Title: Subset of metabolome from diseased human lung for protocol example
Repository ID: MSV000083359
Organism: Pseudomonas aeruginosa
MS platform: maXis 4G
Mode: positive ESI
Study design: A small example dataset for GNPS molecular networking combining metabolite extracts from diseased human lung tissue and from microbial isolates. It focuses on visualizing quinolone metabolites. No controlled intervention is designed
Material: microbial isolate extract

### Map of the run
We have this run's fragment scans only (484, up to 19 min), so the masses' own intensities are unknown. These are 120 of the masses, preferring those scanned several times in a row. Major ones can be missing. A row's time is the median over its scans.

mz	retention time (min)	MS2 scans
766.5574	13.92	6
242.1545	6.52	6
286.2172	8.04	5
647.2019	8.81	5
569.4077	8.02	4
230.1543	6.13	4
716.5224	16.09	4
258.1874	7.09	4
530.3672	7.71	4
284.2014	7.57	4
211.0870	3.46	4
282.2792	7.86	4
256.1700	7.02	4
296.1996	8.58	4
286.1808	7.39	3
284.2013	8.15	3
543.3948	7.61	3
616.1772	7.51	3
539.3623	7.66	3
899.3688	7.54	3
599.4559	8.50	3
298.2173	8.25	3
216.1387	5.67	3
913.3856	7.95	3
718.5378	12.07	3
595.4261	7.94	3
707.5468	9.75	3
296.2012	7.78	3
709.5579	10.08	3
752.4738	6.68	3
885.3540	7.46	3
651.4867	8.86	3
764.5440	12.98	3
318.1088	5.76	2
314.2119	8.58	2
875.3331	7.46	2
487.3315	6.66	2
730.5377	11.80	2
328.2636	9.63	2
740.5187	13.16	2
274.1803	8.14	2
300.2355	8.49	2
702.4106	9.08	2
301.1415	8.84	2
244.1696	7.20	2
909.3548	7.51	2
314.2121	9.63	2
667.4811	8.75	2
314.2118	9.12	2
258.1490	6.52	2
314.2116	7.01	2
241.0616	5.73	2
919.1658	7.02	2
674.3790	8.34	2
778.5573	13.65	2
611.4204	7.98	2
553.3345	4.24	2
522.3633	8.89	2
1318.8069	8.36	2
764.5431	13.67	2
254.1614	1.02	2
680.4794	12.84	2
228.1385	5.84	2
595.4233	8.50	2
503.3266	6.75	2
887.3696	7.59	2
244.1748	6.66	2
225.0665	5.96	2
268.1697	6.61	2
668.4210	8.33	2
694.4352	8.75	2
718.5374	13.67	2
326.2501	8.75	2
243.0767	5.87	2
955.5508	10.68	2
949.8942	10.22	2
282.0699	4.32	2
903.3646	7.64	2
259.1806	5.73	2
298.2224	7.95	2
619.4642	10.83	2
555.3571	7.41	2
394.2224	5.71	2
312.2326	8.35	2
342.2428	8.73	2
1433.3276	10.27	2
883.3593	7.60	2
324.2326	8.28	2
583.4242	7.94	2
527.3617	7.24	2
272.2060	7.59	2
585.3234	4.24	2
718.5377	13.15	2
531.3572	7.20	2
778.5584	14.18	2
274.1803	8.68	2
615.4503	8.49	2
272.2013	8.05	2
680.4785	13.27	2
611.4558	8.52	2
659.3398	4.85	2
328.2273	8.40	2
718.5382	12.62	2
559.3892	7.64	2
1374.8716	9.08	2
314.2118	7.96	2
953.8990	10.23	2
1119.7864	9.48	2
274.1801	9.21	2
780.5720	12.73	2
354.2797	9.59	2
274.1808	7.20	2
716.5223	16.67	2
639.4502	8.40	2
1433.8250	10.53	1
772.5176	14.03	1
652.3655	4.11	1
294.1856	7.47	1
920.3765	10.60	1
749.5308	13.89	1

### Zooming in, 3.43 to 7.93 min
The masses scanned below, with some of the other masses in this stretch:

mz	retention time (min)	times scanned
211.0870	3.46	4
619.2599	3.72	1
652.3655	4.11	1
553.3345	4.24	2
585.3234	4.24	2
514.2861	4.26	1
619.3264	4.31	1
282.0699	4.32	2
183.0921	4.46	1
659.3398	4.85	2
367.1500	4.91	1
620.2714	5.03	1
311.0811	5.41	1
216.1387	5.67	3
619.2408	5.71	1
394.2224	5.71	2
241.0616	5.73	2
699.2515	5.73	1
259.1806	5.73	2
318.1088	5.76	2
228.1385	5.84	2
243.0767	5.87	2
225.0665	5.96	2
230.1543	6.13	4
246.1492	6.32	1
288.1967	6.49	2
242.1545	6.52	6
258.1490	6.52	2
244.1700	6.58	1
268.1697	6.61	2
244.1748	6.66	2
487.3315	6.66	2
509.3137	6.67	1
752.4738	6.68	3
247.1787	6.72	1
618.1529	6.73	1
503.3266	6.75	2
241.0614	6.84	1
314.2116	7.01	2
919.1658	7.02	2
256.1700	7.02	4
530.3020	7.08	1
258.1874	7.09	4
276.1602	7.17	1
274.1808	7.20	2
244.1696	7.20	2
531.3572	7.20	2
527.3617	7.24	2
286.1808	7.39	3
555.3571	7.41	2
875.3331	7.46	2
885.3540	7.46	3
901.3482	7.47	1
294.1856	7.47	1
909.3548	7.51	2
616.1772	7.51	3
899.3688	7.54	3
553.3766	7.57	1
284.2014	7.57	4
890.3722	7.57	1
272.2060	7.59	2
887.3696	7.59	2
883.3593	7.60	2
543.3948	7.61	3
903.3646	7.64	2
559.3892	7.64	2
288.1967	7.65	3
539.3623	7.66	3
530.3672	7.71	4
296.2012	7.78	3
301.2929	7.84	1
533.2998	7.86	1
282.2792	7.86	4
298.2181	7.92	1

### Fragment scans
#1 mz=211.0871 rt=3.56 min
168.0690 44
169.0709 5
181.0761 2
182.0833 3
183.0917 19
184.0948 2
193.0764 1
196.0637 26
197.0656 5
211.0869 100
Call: Neutral formula C13H10N2O ([M+H]+); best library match Pyocyanin, SMILES Cn1c2cccc(=O)c-2nc2ccccc21.
Peak assignments:
168.0690 C11H8N2+•
181.0761 C12H9N2+ (loss of CH2O)
183.0917 C12H11N2+ (loss of CO)
193.0764 C13H9N2+ (loss of H2O)
196.0637 C12H8N2O+•
211.0869 C13H11N2O+ (precursor)

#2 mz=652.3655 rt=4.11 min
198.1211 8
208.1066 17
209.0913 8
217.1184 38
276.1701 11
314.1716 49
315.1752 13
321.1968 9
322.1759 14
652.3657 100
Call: Ion C30H50N7O9+, likely [M+H]+ of C30H49N7O9; structure open. Estimated probability 0.95.
Structure candidates for C30H49N7O9 [M+H]+, most likely first:
CC(C)CC(NC(=O)C1CCCN1C(=O)C(N)CCC(N)=O)C(=O)N1CCCC1C(=O)N1CCCC1C(=O)NC(C(=O)O)C(C)O (in silico), p=0.16
something else, p=0.84
Peak assignments:
209.0913 C10H13N2O3+
217.1184 C9H17N2O4+
276.1701 C15H22N3O2+
321.1968 C21H25N2O+
652.3657 C30H50N7O9+ (precursor)

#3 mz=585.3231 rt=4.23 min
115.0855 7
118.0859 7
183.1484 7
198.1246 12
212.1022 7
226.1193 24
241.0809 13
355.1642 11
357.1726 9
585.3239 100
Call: Ion C26H45N6O9+, likely [M+H]+ of C26H44N6O9; structure open. Estimated probability 0.94.
Structure candidates for C26H44N6O9 [M+H]+, most likely first:
CC(C)CC(N)C(=O)N1CCCC1C(=O)NC(CCC(N)=O)C(=O)NC(CCC(=O)O)C(=O)NC(C(=O)O)C(C)C (in silico), p=0.11
CCC(C)C(N)C(=O)N1CCCC1C(=O)NC(CCC(N)=O)C(=O)NC(CCC(=O)O)C(=O)NC(C(=O)O)C(C)C (in silico), p=0.06
something else, p=0.83
Peak assignments:
118.0859 C5H12NO2+
183.1484 C10H19N2O+
198.1246 C9H16N3O2+
212.1022 C9H14N3O3+
226.1193 C10H16N3O3+
355.1642 C17H25NO7+•
357.1726 C10H25N6O8+
585.3239 C26H45N6O9+ (precursor)

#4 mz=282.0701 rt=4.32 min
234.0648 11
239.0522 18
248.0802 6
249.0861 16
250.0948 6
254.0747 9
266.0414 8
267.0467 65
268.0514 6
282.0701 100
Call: Ion C15H12N3OS+, likely [M+H]+ of C15H11N3OS; structure open. Estimated probability 0.92.
Peak assignments:
254.0747 C14H12N3S+ (loss of CO)
267.0467 C14H9N3OS+•
282.0701 C15H12N3OS+ (precursor)

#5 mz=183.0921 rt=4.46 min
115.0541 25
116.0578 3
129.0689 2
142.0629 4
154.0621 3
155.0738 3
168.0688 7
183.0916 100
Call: C12H10N2, seen as [M+H]+; assigned to Harman, Cc1nccc2c1[nH]c1ccccc12. Estimated probability 0.91.
Structure candidates for C12H10N2 [M+H]+, most likely first:
Harman, Cc1nccc2c1[nH]c1ccccc12, p=0.91
something else, p=0.09
Peak assignments:
115.0541 C9H7+ (loss of C3H4N2)
155.0738 C11H9N+•
168.0688 C11H8N2+•
183.0916 C12H11N2+ (precursor)

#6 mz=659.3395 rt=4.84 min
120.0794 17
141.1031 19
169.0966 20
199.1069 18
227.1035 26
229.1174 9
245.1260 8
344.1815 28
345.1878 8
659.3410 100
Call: Composition C32H47N6O9+; not identified further. Estimated probability 1.00. Class: Carboxylic acids and derivatives.
Peak assignments:
141.1031 C7H13N2O+
169.0966 C8H13N2O2+
199.1069 C9H15N2O3+
344.1815 C15H26N3O6+
659.3410 C32H47N6O9+ (precursor)

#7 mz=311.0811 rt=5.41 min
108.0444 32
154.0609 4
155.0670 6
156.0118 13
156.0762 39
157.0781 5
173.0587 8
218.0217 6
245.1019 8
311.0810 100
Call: [M+H]+ of C12H14N4O4S: Sulfadimethoxine, COc1cc(NS(=O)(=O)c2ccc(N)cc2)nc(OC)n1, or an isomer much like it. Estimated probability 0.98.
Structure candidates for C12H14N4O4S [M+H]+, most likely first:
Sulfadimethoxine, COc1cc(NS(=O)(=O)c2ccc(N)cc2)nc(OC)n1, p=0.47
sulphamoprine, COc1cc(OC)nc(NS(=O)(=O)c2ccc(N)cc2)n1, p=0.09
Sulfadoxine, COc1ncnc(NS(=O)(=O)c2ccc(N)cc2)c1OC, p=0.05
something else, p=0.39
Peak assignments:
108.0444 C6H6NO+
154.0609 C6H8N3O2+
156.0118 C6H6NO2S+
156.0762 C6H10N3O2+
173.0587 C9H7N3O+•
311.0810 C12H15N4O4S+ (precursor)

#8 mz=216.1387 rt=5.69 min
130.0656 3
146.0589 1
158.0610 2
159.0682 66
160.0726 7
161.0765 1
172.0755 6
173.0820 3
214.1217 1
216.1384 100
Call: Tentatively Pseudane V, CCCCCc1cc(=O)c2ccccc2[nH]1 (C14H17NO, [M+H]+). Estimated probability 0.55. Class: Quinolines and derivatives.
Structure candidates for C14H17NO [M+H]+, most likely first:
Pseudane V, CCCCCc1cc(=O)c2ccccc2[nH]1, p=0.55
2-isopentylquinoline-4-one, CC(C)CCc1cc(=O)c2ccccc2[nH]1, p=0.10
something else, p=0.35
Peak assignments:
130.0656 C9H8N+ (loss of C5H10O)
159.0682 C10H9NO+•
172.0755 C11H10NO+ (loss of C3H8)
216.1384 C14H18NO+ (precursor)

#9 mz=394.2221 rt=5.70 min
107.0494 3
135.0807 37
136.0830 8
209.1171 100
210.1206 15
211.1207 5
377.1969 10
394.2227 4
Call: [M+NH4]+, C21H28O6, CC(C)(c1ccc(OCC(O)CO)cc1)c1ccc(OCC(O)CO)cc1, Bisphenol A bis(2,3-dihydroxypropyl) ether [level 2].
Peak assignments:
107.0494 C7H7O+
135.0807 C9H11O+
209.1171 C12H17O3+ from *C(C)(C)c1ccc(OCC(O)CO)cc1
377.1969 C21H29O6+ (loss of NH3)
394.2227 C21H32NO6+ (precursor)

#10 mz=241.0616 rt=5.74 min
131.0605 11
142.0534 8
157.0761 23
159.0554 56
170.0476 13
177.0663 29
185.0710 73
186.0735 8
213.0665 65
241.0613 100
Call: Ion C13H9N2O3+, likely [M+H]+ of C13H8N2O3; structure open. Estimated probability 0.73.
Peak assignments:
142.0534 C9H6N2+•
157.0761 C10H9N2+ (loss of C3O3)
159.0554 C9H7N2O+ (loss of C4H2O2)
170.0476 C10H6N2O+•
185.0710 C11H9N2O+ (loss of C2O2)
213.0665 C12H9N2O2+ (loss of CO)
241.0613 C13H9N2O3+ (precursor)

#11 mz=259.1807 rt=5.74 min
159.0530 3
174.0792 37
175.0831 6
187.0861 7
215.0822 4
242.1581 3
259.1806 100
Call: Ion C16H23N2O+, likely [M+H]+ of C16H22N2O; structure open. Estimated probability 0.96.
Structure candidates for C16H22N2O [M+H]+, most likely first:
3-amino-2-heptyl-1H-quinolin-4-one, CCCCCCCc1[nH]c2ccccc2c(=O)c1N, p=0.11
something else, p=0.89
Peak assignments:
174.0792 C10H10N2O+•
187.0861 C11H11N2O+ (loss of C5H12)
259.1806 C16H23N2O+ (precursor)

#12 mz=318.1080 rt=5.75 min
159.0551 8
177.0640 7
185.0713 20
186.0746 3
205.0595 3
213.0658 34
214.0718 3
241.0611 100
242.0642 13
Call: Tentative composition C15H16N3O5+. Estimated probability 0.73.
Peak assignments:
159.0551 C9H7N2O+
185.0713 C11H9N2O+
213.0658 C12H9N2O2+
241.0611 C13H9N2O3+ (loss of C2H7NO2)

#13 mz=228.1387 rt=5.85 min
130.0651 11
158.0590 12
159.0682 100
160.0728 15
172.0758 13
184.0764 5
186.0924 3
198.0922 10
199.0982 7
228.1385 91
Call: Ion C15H18NO+, likely [M+H]+ of C15H17NO; structure open. Estimated probability 0.97.
Structure candidates for C15H17NO [M+H]+, most likely first:
2-[(E)-3-methylpent-2-enyl]-1H-quinolin-4-one, CCC(C)=CCc1cc(=O)c2ccccc2[nH]1, p=0.18
CCCC=CCc1cc(=O)c2ccccc2[nH]1 (in silico), p=0.07
something else, p=0.75
Peak assignments:
130.0651 C9H8N+ (loss of C6H10O)
159.0682 C10H9NO+•
172.0758 C11H10NO+ (loss of C4H8)
184.0764 C12H10NO+ (loss of C3H8)
198.0922 C13H12NO+ (loss of C2H6)
228.1385 C15H18NO+ (precursor)

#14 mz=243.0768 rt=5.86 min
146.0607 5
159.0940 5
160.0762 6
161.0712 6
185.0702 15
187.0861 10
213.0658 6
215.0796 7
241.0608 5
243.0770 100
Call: Ion C13H11N2O3+, likely [M+H]+ of C13H10N2O3; structure open. Estimated probability 0.91.
Structure candidates for C13H10N2O3 [M+H]+, most likely first:
Cc1cc2c(cc1C)Nc1c(c(=O)c(=O)c1=O)N2, p=0.14
CN1C(=O)Cc2cc(N3C(=O)C=CC3=O)ccc21 (in silico), p=0.09
something else, p=0.77
Peak assignments:
146.0607 C9H8NO+ (loss of C4H3NO2)
160.0762 C10H10NO+ (loss of C3HNO2)
161.0712 C9H9N2O+ (loss of C4H2O2)
185.0702 C11H9N2O+ (loss of C2H2O2)
187.0861 C11H11N2O+ (loss of C2O2)
213.0658 C12H9N2O2+ (loss of CH2O)
243.0770 C13H11N2O3+ (precursor)

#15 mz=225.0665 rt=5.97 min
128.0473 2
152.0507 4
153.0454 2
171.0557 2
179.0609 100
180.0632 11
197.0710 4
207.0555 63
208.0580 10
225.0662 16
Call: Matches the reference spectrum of phenazine-1-carboxylic acid. Formula C13H8N2O2, ion [M+H]+, structure O=C(O)c1cccc2nc3ccccc3nc12.
Peak assignments:
171.0557 C10H7N2O+ (loss of C3H2O)
179.0609 C12H7N2+ (loss of CH2O2)
197.0710 C12H9N2O+ (loss of CO)
207.0555 C13H7N2O+ (loss of H2O)
225.0662 C13H9N2O2+ (precursor)

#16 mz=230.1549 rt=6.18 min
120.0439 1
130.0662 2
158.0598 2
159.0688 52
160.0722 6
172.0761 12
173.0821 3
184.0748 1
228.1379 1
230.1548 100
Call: Ion C15H20NO+, likely [M+H]+ of C15H19NO; structure open. Estimated probability 0.99.
Structure candidates for C15H19NO [M+H]+, most likely first:
2-hexyl-1H-quinolin-4-one, CCCCCCc1cc(=O)c2ccccc2[nH]1 (in silico), p=0.19
2-(2,3-dimethylbutyl)quinoline-4-one, CC(C)C(C)Cc1cc(=O)c2ccccc2[nH]1, p=0.07
something else, p=0.74
Peak assignments:
158.0598 C10H8NO+ (loss of C5H12)
159.0688 C10H9NO+•
172.0761 C11H10NO+ (loss of C4H10)
230.1548 C15H20NO+ (precursor)

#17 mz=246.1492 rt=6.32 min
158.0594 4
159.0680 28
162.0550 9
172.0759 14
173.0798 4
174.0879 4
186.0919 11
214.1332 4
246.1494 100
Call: Ion C15H20NO2+, likely [M+H]+ of C15H19NO2; structure open. Estimated probability 0.96. Class: Quinolines and derivatives.
Structure candidates for C15H19NO2 [M+H]+, most likely first:
2-hexyl-1-hydroxyquinolin-4-one, CCCCCCc1cc(=O)c2ccccc2n1O, p=0.15
something else, p=0.85
Peak assignments:
158.0594 C10H8NO+ (loss of C5H12O)
159.0680 C10H9NO+•
162.0550 C9H8NO2+ (loss of C6H12)
172.0759 C11H10NO+ (loss of C4H10O)
186.0919 C12H12NO+ (loss of C3H8O)
246.1494 C15H20NO2+ (precursor)

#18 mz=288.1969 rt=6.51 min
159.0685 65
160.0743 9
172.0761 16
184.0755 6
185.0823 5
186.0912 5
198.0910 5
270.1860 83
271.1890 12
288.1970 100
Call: Composition C18H26NO2+; not identified further. Estimated probability 1.00.
Peak assignments:
159.0685 C10H9NO+•
172.0761 C11H10NO+
186.0912 C12H12NO+
270.1860 C18H24NO+ (loss of H2O)
288.1970 C18H26NO2+ (precursor)

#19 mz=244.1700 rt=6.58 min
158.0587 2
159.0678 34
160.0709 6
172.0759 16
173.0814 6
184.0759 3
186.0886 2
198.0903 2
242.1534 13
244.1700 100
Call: Tentative composition C16H22NO+. The call may need more than this one scan. Estimated probability 0.68.
Structure candidates for C16H21NO [M+H]+, most likely first:
HHQ, CCCCCCCc1cc(=O)c2ccccc2[nH]1, p=0.31
something else, p=0.69
Peak assignments:
159.0678 C10H9NO+•
172.0759 C11H10NO+ (loss of C5H12)
244.1700 C16H22NO+ (precursor)

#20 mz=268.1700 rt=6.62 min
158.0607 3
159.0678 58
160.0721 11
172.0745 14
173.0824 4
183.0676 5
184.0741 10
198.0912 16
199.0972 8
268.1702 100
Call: Ion C18H22NO+, likely [M+H]+ of C18H21NO; structure open. Estimated probability 0.94.
Peak assignments:
158.0607 C10H8NO+
159.0678 C10H9NO+•
198.0912 C13H12NO+ (loss of C5H10)
268.1702 C18H22NO+ (precursor)

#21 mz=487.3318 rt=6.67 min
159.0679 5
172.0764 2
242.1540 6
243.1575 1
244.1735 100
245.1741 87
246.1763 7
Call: Tentative composition C32H43N2O2+. Another ion of the same compound would help confirm this. Much of the strong signal is not assigned to this ion.

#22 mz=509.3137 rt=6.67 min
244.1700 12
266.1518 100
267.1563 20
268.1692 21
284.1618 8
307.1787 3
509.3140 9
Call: Tentative composition C32H42N2NaO2+. Estimated probability 0.77.
Peak assignments:
244.1700 C16H22NO+
266.1518 C16H21NNaO+
268.1692 C18H22NO+
284.1618 C16H23NNaO2+
509.3140 C32H42N2NaO2+ (precursor)

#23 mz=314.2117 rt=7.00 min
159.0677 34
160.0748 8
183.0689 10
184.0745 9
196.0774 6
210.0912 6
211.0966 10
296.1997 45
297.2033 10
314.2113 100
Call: Losses from the precursor: H2O to 296.1997. Tentative formulas, best first: C20H28NO2+ 0.96. Top candidate: [M+H]+ of C20H27NO2. Under C20H28NO2+: peaks explained: 296.1997 C20H26NO+, 160.0748 C10H10NO+. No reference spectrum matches.

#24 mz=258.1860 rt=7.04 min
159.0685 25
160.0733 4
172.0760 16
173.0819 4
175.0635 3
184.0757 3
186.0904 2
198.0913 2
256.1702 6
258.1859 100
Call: Tentatively 2-n-octyl-4-hydroxyquinoline, CCCCCCCCc1cc(=O)c2ccccc2[nH]1 (C17H23NO, [M+H]+). Estimated probability 0.64.
Structure candidates for C17H23NO [M+H]+, most likely first:
2-n-octyl-4-hydroxyquinoline, CCCCCCCCc1cc(=O)c2ccccc2[nH]1, p=0.64
2-(6-methylheptyl)-1H-quinolin-4-one, CC(C)CCCCCc1cc(=O)c2ccccc2[nH]1, p=0.05
2-(4-methylheptyl)-1H-quinolin-4-one, CCCC(C)CCCc1cc(=O)c2ccccc2[nH]1, p=0.04
something else, p=0.27
Peak assignments:
159.0685 C10H9NO+•
172.0760 C11H10NO+ (loss of C6H14)
186.0904 C12H12NO+ (loss of C5H12)
258.1859 C17H24NO+ (precursor)

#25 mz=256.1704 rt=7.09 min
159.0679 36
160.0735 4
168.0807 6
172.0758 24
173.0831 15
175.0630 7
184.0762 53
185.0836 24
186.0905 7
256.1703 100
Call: Formula only (level 4): ion C17H22NO+; adduct uncertain.
Peak assignments:
159.0679 C10H9NO+•
168.0807 C12H10N+ (loss of C5H12O)
172.0758 C11H10NO+ (loss of C6H12)
173.0831 C11H11NO+•
184.0762 C12H10NO+ (loss of C5H12)
185.0836 C12H11NO+•
186.0905 C12H12NO+ (loss of C5H10)
256.1703 C17H22NO+ (precursor)

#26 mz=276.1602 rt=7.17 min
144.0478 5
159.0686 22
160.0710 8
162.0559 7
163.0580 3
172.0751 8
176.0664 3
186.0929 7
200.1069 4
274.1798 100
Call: Tentative composition C16H22NO3+. Much of the strong signal is not assigned to this ion.

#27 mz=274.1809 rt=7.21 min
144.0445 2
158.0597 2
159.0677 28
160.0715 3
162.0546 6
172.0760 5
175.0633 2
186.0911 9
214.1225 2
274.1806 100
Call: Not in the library, but it fragments like 2-Nonylquinolin-4(1h)-One (CCCCCCCCCc1cc(=O)c2ccccc2[nH]1) offset by +1.9793 = +O -CH2. Formula C17H23NO2, [M+H]+. The link is tentative.
Peak assignments:
158.0597 C10H8NO+
159.0677 C10H9NO+•
162.0546 C9H8NO2+
172.0760 C11H10NO+
186.0911 C12H12NO+ (loss of C5H12O)
214.1225 C14H16NO+ (loss of C3H8O)
274.1806 C17H24NO2+ (precursor)

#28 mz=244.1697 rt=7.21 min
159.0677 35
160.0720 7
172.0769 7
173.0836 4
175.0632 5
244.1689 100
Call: Tentatively HHQ, CCCCCCCc1cc(=O)c2ccccc2[nH]1 (C16H21NO, [M+H]+). Estimated probability 0.66.
Structure candidates for C16H21NO [M+H]+, most likely first:
HHQ, CCCCCCCc1cc(=O)c2ccccc2[nH]1, p=0.66
something else, p=0.34
Peak assignments:
159.0677 C10H9NO+•
172.0769 C11H10NO+ (loss of C5H12)
173.0836 C11H11NO+•
244.1689 C16H22NO+ (precursor)

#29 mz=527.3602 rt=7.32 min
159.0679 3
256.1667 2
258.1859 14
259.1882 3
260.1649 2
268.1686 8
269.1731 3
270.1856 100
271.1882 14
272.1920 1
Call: Tentative composition C35H47N2O2+. Estimated probability 0.73.
Peak assignments:
258.1859 C17H24NO+
268.1686 C18H22NO+
270.1856 C18H24NO+

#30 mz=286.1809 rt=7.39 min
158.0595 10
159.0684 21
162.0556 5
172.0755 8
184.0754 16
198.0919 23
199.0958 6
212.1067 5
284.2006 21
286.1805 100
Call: [M+H]+ of C18H23NO2; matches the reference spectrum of CCCCCC=CCc1c(C)c(O)c2ccccc2[n+]1[O-].
Peak assignments:
158.0595 C10H8NO+
159.0684 C10H9NO+•
162.0556 C9H8NO2+
172.0755 C11H10NO+
184.0754 C12H10NO+
198.0919 C13H12NO+ (loss of C5H12O)
212.1067 C14H14NO+ (loss of C4H10O)
286.1805 C18H24NO2+ (precursor)

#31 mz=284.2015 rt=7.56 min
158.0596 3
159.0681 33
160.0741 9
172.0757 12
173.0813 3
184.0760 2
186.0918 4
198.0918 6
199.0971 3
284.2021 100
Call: Composition C19H26NO+; not identified further. Estimated probability 0.99. Class: Quinolines and derivatives.
Peak assignments:
158.0596 C10H8NO+
159.0681 C10H9NO+•
172.0757 C11H10NO+
184.0760 C12H10NO+
186.0918 C12H12NO+ (loss of C7H14)
198.0918 C13H12NO+ (loss of C6H14)
284.2021 C19H26NO+ (precursor)

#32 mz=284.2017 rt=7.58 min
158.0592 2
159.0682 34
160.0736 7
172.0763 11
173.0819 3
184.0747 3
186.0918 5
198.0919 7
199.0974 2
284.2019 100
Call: Composition C19H26NO+; not identified further. Estimated probability 0.99.
Peak assignments:
158.0592 C10H8NO+
159.0682 C10H9NO+•
172.0763 C11H10NO+
184.0747 C12H10NO+
186.0918 C12H12NO+ (loss of C7H14)
198.0919 C13H12NO+ (loss of C6H14)
284.2019 C19H26NO+ (precursor)

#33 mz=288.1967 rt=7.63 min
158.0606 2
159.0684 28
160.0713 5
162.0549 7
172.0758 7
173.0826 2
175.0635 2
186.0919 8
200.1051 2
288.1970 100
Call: Composition C18H26NO2+; not identified further. Estimated probability 1.00. Class: Quinolines and derivatives.
Peak assignments:
158.0606 C10H8NO+
159.0684 C10H9NO+•
162.0549 C9H8NO2+
172.0758 C11H10NO+
186.0919 C12H12NO+
288.1970 C18H26NO2+ (precursor)

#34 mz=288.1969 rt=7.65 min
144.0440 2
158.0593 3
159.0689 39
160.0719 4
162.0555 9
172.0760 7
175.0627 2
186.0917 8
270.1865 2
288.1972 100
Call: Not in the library, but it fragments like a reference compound (CCCCCCCCCc1c(C)c(O)c2ccccc2[n+]1[O-]) offset by -14.0157 = -CH2. That gives C18H25NO2 ([M+H]+). Most simply one CH2 fewer (demethylated form or lower homolog), position undetermined. The link is tentative.
Peak assignments:
144.0440 C9H6NO+
158.0593 C10H8NO+
159.0689 C10H9NO+•
162.0555 C9H8NO2+
172.0760 C11H10NO+
186.0917 C12H12NO+
270.1865 C18H24NO+ (loss of H2O)
288.1972 C18H26NO2+ (precursor)

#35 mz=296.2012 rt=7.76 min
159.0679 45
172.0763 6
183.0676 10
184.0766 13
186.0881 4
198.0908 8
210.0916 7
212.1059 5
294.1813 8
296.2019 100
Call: Composition C20H26NO+; not identified further. Estimated probability 0.99.
Peak assignments:
159.0679 C10H9NO+•
172.0763 C11H10NO+
183.0676 C12H9NO+•
184.0766 C12H10NO+
198.0908 C13H12NO+ (loss of C7H14)
210.0916 C14H12NO+ (loss of C6H14)
212.1059 C14H14NO+ (loss of C6H12)
296.2019 C20H26NO+ (precursor)

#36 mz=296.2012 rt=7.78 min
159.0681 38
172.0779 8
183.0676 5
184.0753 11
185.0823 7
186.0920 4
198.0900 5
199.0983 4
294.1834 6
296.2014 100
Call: Composition C20H26NO+; not identified further. Estimated probability 0.99.
Peak assignments:
159.0681 C10H9NO+•
183.0676 C12H9NO+•
184.0753 C12H10NO+
186.0920 C12H12NO+
199.0983 C13H13NO+•
296.2014 C20H26NO+ (precursor)

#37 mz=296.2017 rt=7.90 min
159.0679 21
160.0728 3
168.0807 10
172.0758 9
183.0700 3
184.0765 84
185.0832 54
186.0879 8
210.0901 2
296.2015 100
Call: Formula only (level 4): ion C20H26NO+; adduct uncertain.
Peak assignments:
159.0679 C10H9NO+•
168.0807 C12H10N+
172.0758 C11H10NO+
184.0765 C12H10NO+
185.0832 C12H11NO+•
296.2015 C20H26NO+ (precursor)

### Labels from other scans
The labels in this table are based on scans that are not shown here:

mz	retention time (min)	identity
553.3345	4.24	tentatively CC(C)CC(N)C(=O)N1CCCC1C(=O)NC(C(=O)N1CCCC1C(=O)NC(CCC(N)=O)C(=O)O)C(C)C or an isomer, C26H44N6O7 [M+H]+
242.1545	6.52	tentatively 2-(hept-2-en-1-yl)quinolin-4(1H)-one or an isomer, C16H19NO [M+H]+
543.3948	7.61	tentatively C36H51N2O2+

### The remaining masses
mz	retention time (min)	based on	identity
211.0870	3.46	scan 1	putatively Pyocyanin, C13H10N2O [M+H]+
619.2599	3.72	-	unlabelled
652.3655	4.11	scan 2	probably C30H49N7O9 [M+H]+
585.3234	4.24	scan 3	probably C26H44N6O9 [M+H]+
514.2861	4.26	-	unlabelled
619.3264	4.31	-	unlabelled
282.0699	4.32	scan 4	probably C15H11N3OS [M+H]+
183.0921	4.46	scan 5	Harman, C12H10N2 [M+H]+
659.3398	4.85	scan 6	C32H47N6O9+
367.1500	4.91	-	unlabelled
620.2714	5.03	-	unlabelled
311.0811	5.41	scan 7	Sulfadimethoxine or an isomer, C12H14N4O4S [M+H]+, often an added standard
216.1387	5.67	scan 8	tentatively Pseudane V, C14H17NO [M+H]+
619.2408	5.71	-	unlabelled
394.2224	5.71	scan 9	putatively Bisphenol A bis(2,3-dihydroxypropyl) ether, C21H28O6 [M+NH4]+, usually a lab contaminant
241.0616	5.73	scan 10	probably C13H8N2O3 [M+H]+
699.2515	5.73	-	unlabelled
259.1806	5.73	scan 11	probably C16H22N2O [M+H]+
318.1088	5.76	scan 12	tentatively C15H16N3O5+
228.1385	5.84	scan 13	probably C15H17NO [M+H]+
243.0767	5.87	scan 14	probably C13H10N2O3 [M+H]+
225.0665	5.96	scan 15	putatively phenazine-1-carboxylic acid, C13H8N2O2 [M+H]+
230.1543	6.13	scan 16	probably C15H19NO [M+H]+
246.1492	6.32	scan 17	probably C15H19NO2 [M+H]+
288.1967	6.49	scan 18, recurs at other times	C18H26NO2+ (perhaps background, or a peak's tail)
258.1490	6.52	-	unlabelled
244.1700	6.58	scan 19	tentatively C16H22NO+
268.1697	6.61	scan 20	probably C18H21NO [M+H]+
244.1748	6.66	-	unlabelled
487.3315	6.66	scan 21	tentatively C32H43N2O2+ (the spectrum may be mixed)
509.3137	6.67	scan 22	tentatively C32H42N2NaO2+
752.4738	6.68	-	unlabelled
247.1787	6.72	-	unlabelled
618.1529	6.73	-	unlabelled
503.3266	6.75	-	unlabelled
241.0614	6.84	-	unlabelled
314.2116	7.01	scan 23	unlabelled
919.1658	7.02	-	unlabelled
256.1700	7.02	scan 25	C17H22NO+
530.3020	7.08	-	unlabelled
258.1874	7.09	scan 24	tentatively 2-n-octyl-4-hydroxyquinoline, C17H23NO [M+H]+
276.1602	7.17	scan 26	tentatively C16H22NO3+ (the spectrum may be mixed)
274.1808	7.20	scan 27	probably C17H23NO2 [M+H]+
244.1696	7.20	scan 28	tentatively HHQ, C16H21NO [M+H]+
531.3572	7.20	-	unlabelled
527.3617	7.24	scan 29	tentatively C35H47N2O2+
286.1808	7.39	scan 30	putatively CCCCCC=CCc1c(C)c(O)c2ccccc2[n+]1[O-], C18H23NO2 [M+H]+
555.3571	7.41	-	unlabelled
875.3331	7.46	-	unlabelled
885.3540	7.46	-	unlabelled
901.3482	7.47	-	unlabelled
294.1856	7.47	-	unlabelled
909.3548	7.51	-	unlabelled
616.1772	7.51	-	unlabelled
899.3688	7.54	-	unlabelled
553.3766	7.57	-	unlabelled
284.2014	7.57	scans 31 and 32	C19H26NO+
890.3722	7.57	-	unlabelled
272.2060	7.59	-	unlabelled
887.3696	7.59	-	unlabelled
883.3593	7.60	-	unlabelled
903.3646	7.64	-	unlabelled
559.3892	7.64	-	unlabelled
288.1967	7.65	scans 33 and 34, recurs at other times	probably C18H25NO2 [M+H]+ (perhaps background, or a peak's tail)
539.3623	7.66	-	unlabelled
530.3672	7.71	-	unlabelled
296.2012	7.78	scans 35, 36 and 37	C20H26NO+
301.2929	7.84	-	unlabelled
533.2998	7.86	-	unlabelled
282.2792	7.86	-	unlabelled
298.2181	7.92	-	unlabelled